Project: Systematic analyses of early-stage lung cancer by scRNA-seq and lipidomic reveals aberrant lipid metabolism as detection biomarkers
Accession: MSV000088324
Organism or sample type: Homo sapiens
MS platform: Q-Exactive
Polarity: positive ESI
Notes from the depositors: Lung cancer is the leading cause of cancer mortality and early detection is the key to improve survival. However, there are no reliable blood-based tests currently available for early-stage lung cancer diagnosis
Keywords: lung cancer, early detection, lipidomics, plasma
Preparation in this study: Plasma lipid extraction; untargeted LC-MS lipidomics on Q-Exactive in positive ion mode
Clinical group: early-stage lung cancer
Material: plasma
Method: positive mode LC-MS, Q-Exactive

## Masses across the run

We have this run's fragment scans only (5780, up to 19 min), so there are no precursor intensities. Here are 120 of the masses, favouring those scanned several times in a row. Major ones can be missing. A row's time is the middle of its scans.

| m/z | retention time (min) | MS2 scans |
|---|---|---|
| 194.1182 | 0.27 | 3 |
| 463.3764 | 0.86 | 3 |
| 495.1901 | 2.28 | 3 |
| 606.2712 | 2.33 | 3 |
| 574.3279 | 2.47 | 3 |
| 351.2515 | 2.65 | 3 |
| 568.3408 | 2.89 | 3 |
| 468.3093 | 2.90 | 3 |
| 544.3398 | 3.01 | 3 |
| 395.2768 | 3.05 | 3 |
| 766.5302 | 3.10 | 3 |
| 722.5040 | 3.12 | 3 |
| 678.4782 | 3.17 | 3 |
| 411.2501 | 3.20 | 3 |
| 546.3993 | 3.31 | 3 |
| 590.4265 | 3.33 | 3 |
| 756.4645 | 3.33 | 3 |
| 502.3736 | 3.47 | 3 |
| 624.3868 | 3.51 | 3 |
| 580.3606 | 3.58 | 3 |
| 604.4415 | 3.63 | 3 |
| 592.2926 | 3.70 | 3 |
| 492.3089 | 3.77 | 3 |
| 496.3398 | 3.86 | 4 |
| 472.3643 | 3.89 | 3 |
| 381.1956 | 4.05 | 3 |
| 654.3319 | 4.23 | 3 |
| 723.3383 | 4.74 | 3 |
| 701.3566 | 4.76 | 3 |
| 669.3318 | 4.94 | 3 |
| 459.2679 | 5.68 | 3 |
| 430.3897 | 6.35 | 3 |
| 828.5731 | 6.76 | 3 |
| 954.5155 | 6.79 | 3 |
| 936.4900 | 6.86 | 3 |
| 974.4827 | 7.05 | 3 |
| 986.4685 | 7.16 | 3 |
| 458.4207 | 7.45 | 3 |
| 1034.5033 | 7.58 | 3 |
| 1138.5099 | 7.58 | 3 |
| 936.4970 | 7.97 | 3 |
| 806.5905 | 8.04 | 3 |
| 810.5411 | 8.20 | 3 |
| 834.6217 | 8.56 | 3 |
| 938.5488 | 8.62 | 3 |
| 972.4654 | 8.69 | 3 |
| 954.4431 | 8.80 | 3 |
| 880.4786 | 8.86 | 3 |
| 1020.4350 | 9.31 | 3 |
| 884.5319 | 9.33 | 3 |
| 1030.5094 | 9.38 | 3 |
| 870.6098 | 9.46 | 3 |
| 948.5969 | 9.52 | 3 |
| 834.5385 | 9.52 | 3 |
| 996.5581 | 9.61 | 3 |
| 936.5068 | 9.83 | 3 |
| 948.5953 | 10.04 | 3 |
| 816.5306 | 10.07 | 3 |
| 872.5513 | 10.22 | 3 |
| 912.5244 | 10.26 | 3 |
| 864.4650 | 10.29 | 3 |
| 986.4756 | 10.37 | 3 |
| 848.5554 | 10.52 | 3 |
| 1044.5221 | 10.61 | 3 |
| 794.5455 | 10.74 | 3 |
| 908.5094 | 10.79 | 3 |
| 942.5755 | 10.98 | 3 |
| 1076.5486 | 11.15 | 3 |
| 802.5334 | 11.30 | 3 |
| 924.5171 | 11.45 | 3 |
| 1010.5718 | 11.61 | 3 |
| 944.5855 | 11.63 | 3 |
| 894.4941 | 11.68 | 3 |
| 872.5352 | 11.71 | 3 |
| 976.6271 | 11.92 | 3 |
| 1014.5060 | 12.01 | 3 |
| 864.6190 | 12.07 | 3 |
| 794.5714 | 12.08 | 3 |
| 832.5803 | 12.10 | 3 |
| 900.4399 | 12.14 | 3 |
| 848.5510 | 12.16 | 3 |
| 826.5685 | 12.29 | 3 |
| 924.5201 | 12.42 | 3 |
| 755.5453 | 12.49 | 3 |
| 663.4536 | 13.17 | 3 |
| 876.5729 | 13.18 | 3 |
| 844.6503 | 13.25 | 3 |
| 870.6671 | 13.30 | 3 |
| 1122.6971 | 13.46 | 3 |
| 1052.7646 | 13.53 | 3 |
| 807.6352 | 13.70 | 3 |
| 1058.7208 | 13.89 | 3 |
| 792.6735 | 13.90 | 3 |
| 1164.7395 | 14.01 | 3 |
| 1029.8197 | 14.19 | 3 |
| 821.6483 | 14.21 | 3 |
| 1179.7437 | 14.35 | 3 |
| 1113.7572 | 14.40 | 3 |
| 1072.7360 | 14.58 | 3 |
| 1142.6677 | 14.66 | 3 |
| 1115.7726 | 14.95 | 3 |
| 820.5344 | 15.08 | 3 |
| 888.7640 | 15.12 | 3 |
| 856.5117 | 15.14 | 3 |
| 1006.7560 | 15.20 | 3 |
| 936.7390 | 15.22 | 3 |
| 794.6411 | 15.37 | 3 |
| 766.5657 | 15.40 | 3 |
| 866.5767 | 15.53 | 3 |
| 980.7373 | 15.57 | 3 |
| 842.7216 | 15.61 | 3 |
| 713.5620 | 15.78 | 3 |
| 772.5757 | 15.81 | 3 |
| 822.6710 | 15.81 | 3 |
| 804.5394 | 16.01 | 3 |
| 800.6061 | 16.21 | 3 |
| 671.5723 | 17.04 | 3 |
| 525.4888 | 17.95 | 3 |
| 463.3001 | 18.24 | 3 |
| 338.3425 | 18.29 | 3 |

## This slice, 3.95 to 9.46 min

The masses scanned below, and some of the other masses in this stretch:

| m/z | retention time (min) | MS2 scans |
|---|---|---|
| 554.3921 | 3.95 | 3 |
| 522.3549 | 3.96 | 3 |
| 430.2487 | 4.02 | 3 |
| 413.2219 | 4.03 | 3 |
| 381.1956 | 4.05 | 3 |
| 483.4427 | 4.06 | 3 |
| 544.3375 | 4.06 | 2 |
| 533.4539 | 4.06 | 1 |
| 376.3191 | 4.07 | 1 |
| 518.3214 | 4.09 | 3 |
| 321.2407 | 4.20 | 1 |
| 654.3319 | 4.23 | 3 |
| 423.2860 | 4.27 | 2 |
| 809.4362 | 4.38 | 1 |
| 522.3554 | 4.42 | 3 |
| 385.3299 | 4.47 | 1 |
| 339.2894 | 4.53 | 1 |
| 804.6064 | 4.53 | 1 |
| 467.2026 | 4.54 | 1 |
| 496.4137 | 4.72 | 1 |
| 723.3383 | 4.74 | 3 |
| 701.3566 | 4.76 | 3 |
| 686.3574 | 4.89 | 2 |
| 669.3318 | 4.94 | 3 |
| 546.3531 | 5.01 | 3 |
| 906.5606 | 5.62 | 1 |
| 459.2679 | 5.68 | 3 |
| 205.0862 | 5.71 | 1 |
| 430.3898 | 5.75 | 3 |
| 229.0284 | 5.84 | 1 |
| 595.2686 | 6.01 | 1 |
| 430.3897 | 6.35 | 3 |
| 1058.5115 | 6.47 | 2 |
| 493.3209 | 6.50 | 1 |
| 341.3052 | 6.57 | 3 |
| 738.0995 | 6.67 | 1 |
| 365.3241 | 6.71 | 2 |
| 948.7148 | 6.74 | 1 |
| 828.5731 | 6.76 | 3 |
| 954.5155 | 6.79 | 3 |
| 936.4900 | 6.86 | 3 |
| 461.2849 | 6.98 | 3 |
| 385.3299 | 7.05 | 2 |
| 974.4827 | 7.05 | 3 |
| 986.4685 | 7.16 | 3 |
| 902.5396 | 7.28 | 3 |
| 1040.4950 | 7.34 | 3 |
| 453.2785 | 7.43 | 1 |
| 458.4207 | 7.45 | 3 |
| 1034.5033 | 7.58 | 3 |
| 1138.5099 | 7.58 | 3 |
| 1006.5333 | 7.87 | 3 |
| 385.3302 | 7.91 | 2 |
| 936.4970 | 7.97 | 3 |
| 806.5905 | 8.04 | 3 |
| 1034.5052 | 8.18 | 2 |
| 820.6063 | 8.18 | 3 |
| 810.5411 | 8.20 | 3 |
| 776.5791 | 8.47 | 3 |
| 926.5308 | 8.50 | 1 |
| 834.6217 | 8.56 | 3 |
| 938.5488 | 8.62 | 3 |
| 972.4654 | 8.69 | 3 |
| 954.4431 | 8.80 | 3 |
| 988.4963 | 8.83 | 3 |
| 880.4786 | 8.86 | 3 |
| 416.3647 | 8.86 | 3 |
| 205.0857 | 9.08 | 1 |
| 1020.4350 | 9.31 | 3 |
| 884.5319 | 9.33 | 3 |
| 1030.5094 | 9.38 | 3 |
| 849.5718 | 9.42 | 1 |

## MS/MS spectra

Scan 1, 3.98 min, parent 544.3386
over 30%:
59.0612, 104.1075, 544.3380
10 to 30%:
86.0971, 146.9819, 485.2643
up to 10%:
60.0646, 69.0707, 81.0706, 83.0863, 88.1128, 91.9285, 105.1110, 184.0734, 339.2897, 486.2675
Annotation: Ion formula probably C26H52NNaO7P+. Likely class: Glycerophospholipids.

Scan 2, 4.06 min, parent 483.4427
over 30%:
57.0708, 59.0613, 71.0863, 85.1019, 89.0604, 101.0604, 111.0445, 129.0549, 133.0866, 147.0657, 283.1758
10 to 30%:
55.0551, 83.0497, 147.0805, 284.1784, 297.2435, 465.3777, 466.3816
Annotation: C30H59O4+; most likely C30H58O4 as [M+H]+. No structure assigned. Likely class: Fatty Acyls.
Chance of each structure for C30H58O4 [M+H]+:
bis(10-methylundecyl) hexanedioate, CC(C)CCCCCCCCCOC(=O)CCCCC(=O)OCCCCCCCCCC(C)C (0.07)
didodecyl hexanedioate, CCCCCCCCCCCCOC(=O)CCCCC(=O)OCCCCCCCCCCCC (0.04)
other (0.89)

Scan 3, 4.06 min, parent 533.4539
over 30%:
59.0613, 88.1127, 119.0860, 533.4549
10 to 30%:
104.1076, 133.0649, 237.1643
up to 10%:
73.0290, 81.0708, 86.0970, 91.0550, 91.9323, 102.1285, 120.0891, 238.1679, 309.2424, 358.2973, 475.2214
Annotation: Composition C32H62NaO4+; not identified further. This ion alone may not settle the call.

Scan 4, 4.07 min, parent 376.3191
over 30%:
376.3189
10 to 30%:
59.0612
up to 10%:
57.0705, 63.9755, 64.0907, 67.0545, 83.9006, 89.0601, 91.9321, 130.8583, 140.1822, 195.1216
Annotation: Fragments with one fitting formula: 89.0601 C4H9O2+, 67.0545 C5H7+, 59.0612 C2H7N2+, 57.0705 C4H9+.

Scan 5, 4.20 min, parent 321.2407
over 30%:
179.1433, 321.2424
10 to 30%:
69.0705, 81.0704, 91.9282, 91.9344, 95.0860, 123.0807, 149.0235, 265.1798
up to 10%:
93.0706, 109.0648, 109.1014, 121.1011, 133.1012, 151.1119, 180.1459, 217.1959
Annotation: Mass differences fit C4H8 to 265.1798. Ion formula probably C20H33O3+.

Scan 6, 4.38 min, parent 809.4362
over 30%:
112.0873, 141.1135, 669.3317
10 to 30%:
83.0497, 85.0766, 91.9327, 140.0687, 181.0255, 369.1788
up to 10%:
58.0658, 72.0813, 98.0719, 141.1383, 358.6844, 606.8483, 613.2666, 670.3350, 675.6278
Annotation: Fragments with one fitting formula: 141.1383 C8H17N2+, 85.0766 C4H9N2+, 72.0813 C4H10N+, 58.0658 C3H8N+.

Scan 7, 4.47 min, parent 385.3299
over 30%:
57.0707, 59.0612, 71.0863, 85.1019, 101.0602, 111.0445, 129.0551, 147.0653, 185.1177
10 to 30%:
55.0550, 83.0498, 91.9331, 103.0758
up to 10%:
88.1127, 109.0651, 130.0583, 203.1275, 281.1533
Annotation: C23H45O4+; most likely C23H44O4 as [M+H]+. No structure assigned. Likely class: Fatty Acyls.
Chance of each structure for C23H44O4 [M+H]+:
CCCCCCCCCCCCCOC(=O)CCCCC(=O)OCC(C)C (in silico) (0.08)
CCCCCCCCCCCCCOC(=O)CCCCC(=O)OCCCC (in silico) (0.03)
other (0.89)

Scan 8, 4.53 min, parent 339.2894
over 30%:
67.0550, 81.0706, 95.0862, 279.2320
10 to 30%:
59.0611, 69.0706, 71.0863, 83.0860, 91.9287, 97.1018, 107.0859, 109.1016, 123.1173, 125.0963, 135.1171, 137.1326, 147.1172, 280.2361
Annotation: A weak lead: FA 18:2;O ester of isopropanol, C21H38O3, [M+H]+.

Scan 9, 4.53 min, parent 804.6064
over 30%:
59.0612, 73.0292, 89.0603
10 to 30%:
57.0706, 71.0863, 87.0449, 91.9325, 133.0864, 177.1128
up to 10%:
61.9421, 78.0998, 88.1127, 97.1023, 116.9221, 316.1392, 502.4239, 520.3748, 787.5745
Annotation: Fragments with one fitting formula: 89.0603 C4H9O2+, 87.0449 C4H7O2+, 73.0292 C3H5O2+, 71.0863 C5H11+, 59.0612 C2H7N2+. Often a marker: 89.0603 (polyethylene glycol unit); isomers are possible.

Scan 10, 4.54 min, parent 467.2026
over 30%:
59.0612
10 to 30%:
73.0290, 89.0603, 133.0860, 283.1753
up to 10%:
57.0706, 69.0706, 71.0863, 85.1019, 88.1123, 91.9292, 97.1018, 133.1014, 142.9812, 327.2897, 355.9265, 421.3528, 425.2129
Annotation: Fragments with one fitting formula: 89.0603 C4H9O2+, 73.0290 C3H5O2+, 59.0612 C2H7N2+. Often a marker: 89.0603 (polyethylene glycol unit); isomers are possible. Formula candidates: C22H31N2O9+ 0.13.

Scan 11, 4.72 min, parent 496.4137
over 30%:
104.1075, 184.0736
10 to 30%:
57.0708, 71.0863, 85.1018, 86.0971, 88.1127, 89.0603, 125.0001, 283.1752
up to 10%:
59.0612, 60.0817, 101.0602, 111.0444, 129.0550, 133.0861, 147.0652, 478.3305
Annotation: Fragments with one fitting formula: 104.1075 C5H14NO+, 89.0603 C4H9O2+, 86.0971 C5H12N+, 85.1018 C6H13+, 71.0863 C5H11+. Often a marker: 104.1075 (choline); isomers are possible.

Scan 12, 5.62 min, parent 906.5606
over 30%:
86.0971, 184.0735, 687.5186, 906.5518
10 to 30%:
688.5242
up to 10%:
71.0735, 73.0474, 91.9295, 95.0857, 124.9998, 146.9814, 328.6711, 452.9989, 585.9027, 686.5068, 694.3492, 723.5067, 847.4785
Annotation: Fragments with one fitting formula: 95.0857 C7H11+, 86.0971 C5H12N+.

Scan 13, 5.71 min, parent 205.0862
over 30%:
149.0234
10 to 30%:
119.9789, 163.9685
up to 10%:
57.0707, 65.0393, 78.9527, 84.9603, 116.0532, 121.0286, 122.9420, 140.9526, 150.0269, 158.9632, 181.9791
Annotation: Mass differences fit C4H8 to 149.0234. [M+H-H2O]+ of C12H14O4; a weak lead is Monobutyl phthalate, CCCCOC(=O)c1ccccc1C(=O)O or something close to it. Likely class: Benzene and substituted derivatives.
Chance of each structure for C12H14O4 [M+H-H2O]+:
Monobutyl phthalate, CCCCOC(=O)c1ccccc1C(=O)O (0.21)
other (0.79)

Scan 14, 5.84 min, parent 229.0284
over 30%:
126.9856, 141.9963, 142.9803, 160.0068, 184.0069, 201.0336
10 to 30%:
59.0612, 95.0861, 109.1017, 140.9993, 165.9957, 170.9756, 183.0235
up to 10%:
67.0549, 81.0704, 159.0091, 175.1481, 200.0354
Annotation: Likely metal adduct ion.

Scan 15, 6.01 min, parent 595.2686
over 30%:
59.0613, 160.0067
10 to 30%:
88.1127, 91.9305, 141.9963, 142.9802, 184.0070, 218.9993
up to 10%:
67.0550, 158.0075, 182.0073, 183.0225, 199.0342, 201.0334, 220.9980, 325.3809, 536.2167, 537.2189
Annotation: Fragments with one fitting formula: 88.1127 C5H14N+, 67.0550 C5H7+, 59.0613 C2H7N2+.

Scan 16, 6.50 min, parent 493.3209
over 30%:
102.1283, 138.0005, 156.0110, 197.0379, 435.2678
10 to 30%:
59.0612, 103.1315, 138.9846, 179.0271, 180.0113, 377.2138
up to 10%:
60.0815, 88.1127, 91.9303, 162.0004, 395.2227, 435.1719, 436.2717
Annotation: Fragments with one fitting formula: 102.1283 C6H16N+, 88.1127 C5H14N+, 59.0612 C2H7N2+.

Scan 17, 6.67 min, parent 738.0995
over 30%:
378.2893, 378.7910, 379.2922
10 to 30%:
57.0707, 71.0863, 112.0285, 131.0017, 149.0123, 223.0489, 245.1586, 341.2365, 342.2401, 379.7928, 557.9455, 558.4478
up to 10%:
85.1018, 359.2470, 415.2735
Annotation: Fragments with one fitting formula: 85.1018 C6H13+, 71.0863 C5H11+, 57.0707 C4H9+.

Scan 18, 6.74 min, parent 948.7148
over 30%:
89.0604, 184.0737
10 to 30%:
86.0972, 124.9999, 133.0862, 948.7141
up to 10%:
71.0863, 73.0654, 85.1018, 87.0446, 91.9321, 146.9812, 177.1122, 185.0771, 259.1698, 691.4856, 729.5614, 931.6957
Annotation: Fragments with one fitting formula: 89.0604 C4H9O2+, 86.0972 C5H12N+, 85.1018 C6H13+, 71.0863 C5H11+. Often a marker: 89.0604 (polyethylene glycol unit); isomers are possible.

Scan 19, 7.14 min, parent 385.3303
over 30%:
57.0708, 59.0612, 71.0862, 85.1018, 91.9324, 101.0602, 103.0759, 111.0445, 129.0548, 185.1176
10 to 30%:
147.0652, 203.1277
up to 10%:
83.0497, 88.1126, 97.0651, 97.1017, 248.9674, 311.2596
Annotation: C23H45O4+; most likely C23H44O4 as [M+H]+. No structure assigned. Likely class: Fatty Acyls.
Chance of each structure for C23H44O4 [M+H]+:
CCCCCCCCCCCCCOC(=O)CCCCC(=O)OCC(C)C (in silico) (0.08)
CCCCCCCCCCCCCOC(=O)CCCCC(=O)OCCCC (in silico) (0.03)
other (0.89)

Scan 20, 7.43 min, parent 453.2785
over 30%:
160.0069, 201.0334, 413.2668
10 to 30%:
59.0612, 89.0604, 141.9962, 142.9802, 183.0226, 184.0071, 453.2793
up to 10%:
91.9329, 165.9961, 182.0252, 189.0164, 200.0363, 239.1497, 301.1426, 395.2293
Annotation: Fragments with one fitting formula: 89.0604 C4H9O2+, 59.0612 C2H7N2+.

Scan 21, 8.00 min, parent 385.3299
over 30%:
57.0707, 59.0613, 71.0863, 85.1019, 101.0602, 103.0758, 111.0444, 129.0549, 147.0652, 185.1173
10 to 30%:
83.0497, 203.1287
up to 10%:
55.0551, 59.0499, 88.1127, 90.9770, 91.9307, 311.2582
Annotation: C23H45O4+; most likely C23H44O4 as [M+H]+. No structure assigned. Likely class: Fatty Acyls.
Chance of each structure for C23H44O4 [M+H]+:
CCCCCCCCCCCCCOC(=O)CCCCC(=O)OCC(C)C (in silico) (0.08)
CCCCCCCCCCCCCOC(=O)CCCCC(=O)OCCCC (in silico) (0.03)
other (0.89)

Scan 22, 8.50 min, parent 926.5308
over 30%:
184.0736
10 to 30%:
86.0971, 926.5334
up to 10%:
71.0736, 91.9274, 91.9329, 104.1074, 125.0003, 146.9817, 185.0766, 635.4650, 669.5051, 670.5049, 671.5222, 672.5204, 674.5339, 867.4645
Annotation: Ion formula probably C50H82KNO10P+.

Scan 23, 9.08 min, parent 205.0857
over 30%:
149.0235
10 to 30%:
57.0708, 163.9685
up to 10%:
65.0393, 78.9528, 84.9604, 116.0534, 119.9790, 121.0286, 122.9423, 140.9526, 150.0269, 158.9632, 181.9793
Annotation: Mass differences fit C4H8 to 149.0235. [M+H-H2O]+ of C12H14O4; a weak lead is Monobutyl phthalate, CCCCOC(=O)c1ccccc1C(=O)O or something close to it. Likely class: Benzene and substituted derivatives.
Chance of each structure for C12H14O4 [M+H-H2O]+:
Monobutyl phthalate, CCCCOC(=O)c1ccccc1C(=O)O (0.21)
other (0.79)

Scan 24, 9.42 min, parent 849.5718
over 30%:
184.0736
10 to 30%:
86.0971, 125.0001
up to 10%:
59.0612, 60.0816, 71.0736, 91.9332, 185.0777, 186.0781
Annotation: Fragments with one fitting formula: 86.0971 C5H12N+, 59.0612 C2H7N2+.

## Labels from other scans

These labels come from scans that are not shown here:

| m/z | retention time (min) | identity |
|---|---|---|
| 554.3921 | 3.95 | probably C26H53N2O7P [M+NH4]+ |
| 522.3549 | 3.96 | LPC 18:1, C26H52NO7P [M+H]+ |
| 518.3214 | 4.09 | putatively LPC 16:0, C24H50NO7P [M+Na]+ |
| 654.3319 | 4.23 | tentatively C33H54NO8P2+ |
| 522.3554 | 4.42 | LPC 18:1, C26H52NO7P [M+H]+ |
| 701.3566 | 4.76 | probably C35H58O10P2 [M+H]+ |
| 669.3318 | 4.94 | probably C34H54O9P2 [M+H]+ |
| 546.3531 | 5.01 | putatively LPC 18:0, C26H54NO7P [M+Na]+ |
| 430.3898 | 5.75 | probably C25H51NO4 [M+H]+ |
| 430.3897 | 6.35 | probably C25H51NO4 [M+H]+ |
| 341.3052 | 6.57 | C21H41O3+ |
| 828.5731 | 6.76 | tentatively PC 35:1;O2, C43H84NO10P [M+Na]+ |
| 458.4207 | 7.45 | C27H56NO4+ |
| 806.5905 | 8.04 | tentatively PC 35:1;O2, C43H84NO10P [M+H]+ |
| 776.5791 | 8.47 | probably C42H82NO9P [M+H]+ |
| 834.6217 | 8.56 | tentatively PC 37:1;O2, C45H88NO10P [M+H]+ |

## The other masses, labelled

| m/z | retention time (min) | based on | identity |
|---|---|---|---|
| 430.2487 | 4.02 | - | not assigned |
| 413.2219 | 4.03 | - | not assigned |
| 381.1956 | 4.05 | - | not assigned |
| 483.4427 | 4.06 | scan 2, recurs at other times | probably C30H58O4 [M+H]+ (perhaps background, or a peak's tail) |
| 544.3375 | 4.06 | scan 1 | tentatively C26H52NNaO7P+ |
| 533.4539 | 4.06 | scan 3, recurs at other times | probably C32H62NaO4+ (perhaps background, or a peak's tail) |
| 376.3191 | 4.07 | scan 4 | not assigned |
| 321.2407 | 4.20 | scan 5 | tentatively C20H33O3+ |
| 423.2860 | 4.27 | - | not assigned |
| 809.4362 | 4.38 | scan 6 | not assigned |
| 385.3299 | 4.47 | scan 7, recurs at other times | probably C23H44O4 [M+H]+ (perhaps background, or a peak's tail) |
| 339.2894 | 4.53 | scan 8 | tentatively FA 18:2;O ester of isopropanol, C21H38O3 [M+H]+ |
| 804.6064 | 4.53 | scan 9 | not assigned |
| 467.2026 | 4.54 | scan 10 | not assigned |
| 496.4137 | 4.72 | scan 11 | not assigned |
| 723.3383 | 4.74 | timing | probably [M+Na]+ of the molecule that gives 701.3566 (C35H58O10P2) |
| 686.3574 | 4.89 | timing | probably [M+NH4]+ of the molecule that gives 669.3318 (C34H54O9P2) |
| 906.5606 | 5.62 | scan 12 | not assigned |
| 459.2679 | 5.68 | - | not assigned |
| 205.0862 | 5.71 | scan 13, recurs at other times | tentatively Monobutyl phthalate or an isomer, C12H14O4 [M+H-H2O]+, usually a lab contaminant (perhaps background, or a peak's tail) |
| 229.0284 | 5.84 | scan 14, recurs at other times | probably a metal adduct ion (perhaps background, or a peak's tail) |
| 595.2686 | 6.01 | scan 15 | not assigned |
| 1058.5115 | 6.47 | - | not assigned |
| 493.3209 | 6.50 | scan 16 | not assigned |
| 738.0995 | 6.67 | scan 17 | not assigned |
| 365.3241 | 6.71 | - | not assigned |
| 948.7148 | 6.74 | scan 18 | not assigned |
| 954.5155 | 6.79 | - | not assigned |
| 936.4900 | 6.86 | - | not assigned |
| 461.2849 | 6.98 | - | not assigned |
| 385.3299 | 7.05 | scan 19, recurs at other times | probably C23H44O4 [M+H]+ (perhaps background, or a peak's tail) |
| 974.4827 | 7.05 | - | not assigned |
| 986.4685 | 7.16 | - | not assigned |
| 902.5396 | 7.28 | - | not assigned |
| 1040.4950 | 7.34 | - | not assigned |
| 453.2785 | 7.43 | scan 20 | not assigned |
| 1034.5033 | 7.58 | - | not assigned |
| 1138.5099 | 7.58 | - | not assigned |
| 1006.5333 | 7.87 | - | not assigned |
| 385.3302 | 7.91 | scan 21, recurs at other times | probably C23H44O4 [M+H]+ (perhaps background, or a peak's tail) |
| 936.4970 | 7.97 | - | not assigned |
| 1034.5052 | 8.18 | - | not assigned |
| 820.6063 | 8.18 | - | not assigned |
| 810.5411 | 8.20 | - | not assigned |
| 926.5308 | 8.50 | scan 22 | tentatively C50H82KNO10P+ |
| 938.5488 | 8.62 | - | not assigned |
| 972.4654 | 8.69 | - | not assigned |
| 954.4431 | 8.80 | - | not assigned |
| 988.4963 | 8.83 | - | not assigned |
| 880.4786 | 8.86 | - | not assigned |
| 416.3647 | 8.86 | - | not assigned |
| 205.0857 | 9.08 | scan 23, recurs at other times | tentatively Monobutyl phthalate or an isomer, C12H14O4 [M+H-H2O]+, usually a lab contaminant (perhaps background, or a peak's tail) |
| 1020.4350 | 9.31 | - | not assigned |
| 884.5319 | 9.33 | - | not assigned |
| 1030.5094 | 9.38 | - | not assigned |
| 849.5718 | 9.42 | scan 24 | not assigned |

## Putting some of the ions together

- At 4.76 min, 2 masses probably come from one molecule, C35H58O10P2: 701.3566 [M+H]+ and 723.3383 [M+Na]+.
- At 4.94 min, 2 masses probably come from one molecule, C34H54O9P2: 669.3318 [M+H]+ and 686.3574 [M+NH4]+.